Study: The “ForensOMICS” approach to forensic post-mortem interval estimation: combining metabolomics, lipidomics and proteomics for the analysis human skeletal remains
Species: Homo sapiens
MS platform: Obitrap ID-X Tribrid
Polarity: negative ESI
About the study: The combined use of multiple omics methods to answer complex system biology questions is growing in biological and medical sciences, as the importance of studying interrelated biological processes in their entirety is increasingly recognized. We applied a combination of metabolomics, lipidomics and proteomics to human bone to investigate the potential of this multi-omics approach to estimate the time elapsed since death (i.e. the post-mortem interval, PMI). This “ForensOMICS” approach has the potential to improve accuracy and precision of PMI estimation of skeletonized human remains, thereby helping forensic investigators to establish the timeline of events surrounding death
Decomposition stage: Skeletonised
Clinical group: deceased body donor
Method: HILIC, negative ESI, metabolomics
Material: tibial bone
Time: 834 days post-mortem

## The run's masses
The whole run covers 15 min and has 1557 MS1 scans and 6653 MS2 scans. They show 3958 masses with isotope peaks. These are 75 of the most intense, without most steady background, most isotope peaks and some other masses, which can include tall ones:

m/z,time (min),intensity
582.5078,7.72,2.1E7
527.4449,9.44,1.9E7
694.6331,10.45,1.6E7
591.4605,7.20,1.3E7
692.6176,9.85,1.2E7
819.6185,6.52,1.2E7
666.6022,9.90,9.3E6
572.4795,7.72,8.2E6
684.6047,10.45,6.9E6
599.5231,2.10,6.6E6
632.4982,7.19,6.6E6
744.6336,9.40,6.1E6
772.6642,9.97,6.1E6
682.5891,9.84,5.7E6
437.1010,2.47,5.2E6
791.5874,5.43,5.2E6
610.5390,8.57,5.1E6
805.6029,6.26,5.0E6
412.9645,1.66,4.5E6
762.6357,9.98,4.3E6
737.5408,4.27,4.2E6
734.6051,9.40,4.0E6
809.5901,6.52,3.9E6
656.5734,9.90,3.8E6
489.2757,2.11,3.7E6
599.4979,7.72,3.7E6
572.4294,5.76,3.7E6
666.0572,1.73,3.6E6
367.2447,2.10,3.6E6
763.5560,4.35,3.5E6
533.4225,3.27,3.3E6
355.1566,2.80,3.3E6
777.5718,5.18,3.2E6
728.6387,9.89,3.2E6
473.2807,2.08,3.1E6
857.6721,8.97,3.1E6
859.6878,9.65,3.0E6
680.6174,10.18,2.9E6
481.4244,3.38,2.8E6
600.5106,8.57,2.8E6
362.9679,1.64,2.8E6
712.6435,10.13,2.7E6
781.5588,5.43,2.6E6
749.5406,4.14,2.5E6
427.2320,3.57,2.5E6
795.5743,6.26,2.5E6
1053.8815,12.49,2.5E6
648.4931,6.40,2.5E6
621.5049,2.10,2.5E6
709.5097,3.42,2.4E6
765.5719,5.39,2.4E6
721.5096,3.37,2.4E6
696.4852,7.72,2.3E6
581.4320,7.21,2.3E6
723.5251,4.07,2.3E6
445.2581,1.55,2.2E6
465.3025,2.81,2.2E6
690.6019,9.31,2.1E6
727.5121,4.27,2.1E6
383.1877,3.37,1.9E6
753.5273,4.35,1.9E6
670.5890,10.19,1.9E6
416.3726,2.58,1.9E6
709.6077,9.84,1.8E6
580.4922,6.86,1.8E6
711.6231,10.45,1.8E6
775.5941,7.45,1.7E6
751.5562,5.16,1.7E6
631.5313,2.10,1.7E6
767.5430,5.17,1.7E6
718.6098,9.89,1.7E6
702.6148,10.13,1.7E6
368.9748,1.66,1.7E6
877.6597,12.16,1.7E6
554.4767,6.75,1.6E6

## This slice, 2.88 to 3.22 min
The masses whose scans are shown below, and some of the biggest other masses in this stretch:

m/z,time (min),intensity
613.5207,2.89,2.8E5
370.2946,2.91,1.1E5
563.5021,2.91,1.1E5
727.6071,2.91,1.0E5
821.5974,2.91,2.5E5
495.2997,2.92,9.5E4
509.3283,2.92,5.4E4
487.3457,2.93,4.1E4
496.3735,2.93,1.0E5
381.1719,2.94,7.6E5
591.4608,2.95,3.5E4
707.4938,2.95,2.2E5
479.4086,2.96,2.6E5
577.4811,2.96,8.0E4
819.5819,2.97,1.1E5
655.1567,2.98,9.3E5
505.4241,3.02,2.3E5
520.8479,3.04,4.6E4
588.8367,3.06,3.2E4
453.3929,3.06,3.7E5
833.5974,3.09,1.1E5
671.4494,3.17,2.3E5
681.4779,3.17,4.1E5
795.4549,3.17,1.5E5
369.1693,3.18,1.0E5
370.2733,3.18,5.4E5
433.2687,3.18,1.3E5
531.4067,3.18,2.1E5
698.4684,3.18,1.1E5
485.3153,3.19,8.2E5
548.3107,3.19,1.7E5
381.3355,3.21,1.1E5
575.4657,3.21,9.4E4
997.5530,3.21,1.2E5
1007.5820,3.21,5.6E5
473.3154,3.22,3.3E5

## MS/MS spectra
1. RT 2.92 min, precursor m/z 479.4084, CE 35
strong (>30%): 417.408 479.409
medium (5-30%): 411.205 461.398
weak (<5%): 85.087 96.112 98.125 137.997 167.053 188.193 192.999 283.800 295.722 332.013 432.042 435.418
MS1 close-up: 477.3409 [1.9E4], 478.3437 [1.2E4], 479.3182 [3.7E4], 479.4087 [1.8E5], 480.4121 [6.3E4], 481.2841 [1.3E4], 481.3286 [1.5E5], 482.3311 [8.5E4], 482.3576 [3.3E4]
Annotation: Ion formula probably C30H55O4-. This scan alone may not settle the call. Confidence 0.81.
Fragment ions:
417.408 = C29H53O- loss of CH2O3
435.418 = C29H55O2- loss of CO2
461.398 = C30H53O3- loss of H2O
479.409 = C30H55O4- (precursor)

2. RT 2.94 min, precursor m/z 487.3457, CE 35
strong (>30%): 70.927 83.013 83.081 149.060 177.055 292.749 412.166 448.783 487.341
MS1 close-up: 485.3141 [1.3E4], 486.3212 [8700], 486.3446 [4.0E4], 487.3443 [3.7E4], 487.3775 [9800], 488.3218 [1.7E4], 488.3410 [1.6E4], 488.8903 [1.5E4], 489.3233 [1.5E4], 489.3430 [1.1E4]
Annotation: The ion is C30H47O5-. This scan alone may not settle the call.

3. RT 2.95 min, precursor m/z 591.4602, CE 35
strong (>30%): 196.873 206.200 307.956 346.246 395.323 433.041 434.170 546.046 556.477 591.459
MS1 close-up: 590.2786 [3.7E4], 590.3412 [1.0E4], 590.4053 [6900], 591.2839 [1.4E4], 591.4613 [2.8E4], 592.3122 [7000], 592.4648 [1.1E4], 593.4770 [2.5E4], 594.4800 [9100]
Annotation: Ion formula probably C36H63O6-. This scan alone may not settle the call. Some main peaks are unassigned, so the spectrum may be mixed.

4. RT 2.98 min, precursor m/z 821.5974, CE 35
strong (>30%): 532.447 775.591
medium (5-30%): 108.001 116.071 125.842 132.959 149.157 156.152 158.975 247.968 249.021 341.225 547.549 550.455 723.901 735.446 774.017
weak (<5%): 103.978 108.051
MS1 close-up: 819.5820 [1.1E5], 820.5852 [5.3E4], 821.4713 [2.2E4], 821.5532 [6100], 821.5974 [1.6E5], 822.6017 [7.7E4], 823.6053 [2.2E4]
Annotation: Losses from the precursor: CH2O2 to 775.591.

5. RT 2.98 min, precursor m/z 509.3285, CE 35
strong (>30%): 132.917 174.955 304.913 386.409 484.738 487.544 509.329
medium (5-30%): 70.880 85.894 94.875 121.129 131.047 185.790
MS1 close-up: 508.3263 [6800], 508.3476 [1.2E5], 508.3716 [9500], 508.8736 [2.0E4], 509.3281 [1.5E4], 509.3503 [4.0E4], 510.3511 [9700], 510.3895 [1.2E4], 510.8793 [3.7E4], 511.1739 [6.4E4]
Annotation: Ion formula probably C29H49O5S-. This scan alone may not settle the call. Some main peaks are unassigned, so the spectrum may be mixed. The spectrum may be mixed.

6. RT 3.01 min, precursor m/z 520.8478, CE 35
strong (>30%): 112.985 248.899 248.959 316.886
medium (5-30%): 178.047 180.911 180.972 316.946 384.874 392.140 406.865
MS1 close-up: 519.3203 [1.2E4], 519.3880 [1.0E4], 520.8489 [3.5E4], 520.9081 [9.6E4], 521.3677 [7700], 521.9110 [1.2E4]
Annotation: Likely inorganic or metal-containing ion. Confidence 0.80. The spectrum may be mixed.

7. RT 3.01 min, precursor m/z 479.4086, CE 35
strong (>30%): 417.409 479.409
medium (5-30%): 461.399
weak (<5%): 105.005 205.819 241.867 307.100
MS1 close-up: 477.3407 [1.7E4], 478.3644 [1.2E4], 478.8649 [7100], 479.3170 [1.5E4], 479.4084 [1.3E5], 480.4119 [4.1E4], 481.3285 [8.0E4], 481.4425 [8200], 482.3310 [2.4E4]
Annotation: Ion formula probably C30H55O4-. Confidence 0.82.
Fragment ions:
417.409 = C29H53O- loss of CH2O3
461.399 = C30H53O3- loss of H2O
479.409 = C30H55O4- (precursor)

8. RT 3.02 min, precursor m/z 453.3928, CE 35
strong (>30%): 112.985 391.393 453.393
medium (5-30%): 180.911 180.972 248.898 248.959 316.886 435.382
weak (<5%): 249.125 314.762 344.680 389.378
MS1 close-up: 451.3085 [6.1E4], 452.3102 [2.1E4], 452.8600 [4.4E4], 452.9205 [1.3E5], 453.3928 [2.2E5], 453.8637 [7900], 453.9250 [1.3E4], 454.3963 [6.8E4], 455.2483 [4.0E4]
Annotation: C28H53O4-; most likely C28H54O4 as [M-H]-. No structure assigned.

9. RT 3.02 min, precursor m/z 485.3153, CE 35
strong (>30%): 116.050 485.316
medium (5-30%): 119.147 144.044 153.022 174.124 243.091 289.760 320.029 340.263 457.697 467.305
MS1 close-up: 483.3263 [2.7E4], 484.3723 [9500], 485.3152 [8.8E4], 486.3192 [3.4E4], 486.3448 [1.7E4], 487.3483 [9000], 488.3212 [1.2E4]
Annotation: The ion is C32H41N2O2-. Confidence 0.95. Class: Indoles and derivatives. This scan alone may not settle the call.
Fragment ions:
116.050 = C8H6N-
144.044 = C9H6NO-
243.091 = C17H11N2-
340.263 = C23H34NO-
467.305 = C32H39N2O- loss of H2O
485.316 = C32H41N2O2- (precursor)

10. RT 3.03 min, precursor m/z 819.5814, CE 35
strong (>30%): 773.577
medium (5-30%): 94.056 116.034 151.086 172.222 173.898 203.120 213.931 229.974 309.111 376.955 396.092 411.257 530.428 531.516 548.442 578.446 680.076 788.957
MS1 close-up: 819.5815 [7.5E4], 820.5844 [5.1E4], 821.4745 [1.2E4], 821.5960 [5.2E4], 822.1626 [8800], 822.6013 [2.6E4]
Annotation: Losses from the precursor: CH2O2 to 773.577.

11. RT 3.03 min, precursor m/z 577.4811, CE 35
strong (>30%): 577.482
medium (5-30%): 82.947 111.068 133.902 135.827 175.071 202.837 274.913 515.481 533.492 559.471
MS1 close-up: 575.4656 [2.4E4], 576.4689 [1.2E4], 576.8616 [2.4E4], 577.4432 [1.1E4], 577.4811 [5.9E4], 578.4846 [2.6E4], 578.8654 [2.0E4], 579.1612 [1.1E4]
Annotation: Ion formula probably C36H65O5-.

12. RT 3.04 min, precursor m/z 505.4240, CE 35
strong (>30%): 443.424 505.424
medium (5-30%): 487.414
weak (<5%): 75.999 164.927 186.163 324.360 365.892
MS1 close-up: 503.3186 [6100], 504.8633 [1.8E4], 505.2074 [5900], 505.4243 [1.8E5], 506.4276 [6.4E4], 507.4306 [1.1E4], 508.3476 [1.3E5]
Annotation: C32H57O4-; most likely C32H58O4 as [M-H]-. No structure assigned. Confidence 0.91. Class: Fatty Acyls.
Fragment ions:
443.424 = C31H55O- loss of CH2O3
487.414 = C32H55O3- loss of H2O
505.424 = C32H57O4- (precursor)

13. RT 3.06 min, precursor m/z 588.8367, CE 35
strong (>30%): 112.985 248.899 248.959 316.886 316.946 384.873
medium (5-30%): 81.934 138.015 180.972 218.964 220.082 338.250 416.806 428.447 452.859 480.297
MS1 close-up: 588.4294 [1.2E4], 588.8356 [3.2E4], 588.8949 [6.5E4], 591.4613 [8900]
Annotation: Likely inorganic or metal-containing ion. Confidence 0.80. The spectrum may be mixed.

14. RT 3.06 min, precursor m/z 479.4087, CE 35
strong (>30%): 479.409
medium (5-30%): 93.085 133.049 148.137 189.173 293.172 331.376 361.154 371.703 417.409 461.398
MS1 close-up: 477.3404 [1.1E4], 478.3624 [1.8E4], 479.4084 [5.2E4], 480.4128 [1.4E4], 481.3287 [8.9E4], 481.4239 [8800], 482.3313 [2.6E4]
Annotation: Ion formula probably C30H55O4-. Confidence 0.59.
Fragment ions:
133.049 = C5H9O4-
417.409 = C29H53O- loss of CH2O3
461.398 = C30H53O3- loss of H2O
479.409 = C30H55O4- (precursor)

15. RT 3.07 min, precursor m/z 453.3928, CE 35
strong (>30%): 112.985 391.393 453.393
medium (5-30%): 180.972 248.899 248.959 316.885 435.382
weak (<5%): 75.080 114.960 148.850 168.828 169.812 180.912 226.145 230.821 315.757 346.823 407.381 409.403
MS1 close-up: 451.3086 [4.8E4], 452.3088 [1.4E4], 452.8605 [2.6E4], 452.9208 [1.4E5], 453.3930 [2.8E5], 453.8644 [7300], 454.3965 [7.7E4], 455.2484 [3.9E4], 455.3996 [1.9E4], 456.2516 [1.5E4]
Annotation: C28H53O4-; most likely C28H54O4 as [M-H]-. No structure assigned.

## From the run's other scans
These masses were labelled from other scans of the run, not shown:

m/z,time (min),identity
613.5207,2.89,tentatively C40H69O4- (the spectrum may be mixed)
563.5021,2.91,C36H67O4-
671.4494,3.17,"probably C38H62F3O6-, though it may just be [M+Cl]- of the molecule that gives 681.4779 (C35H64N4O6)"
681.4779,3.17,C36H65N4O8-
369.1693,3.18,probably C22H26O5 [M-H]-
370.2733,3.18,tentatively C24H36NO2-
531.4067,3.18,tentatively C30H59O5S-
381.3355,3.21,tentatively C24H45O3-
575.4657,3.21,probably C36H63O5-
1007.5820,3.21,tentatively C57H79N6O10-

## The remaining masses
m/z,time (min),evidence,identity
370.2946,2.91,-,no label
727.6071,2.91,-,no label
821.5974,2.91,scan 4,no label
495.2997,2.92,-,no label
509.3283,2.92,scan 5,tentatively C29H49O5S- (the spectrum may be mixed)
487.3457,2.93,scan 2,probably C30H47O5-
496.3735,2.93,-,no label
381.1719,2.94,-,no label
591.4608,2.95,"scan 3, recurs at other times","tentatively C36H63O6- (the spectrum may be mixed) (perhaps background, or a peak's tail)"
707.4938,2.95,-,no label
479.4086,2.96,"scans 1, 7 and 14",tentatively C30H55O4-
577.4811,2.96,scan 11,tentatively C36H65O5-
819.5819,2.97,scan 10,no label
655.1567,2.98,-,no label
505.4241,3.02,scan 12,probably C32H58O4 [M-H]-
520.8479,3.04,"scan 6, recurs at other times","probably an inorganic or metal-containing ion (perhaps background, or a peak's tail)"
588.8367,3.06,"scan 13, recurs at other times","probably an inorganic or metal-containing ion (perhaps background, or a peak's tail)"
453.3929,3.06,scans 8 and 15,probably C28H54O4 [M-H]-
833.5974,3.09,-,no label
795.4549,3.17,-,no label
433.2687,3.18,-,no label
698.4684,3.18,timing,probably [M+NO3]- of the molecule that gives 681.4779 (C35H64N4O6)
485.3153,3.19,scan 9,probably C32H41N2O2-
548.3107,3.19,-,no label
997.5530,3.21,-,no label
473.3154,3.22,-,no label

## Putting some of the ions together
- At 3.17 min, 2 masses probably come from one molecule, C35H64N4O6: 681.4779 [M+HCOO]- and 698.4684 [M+NO3]-.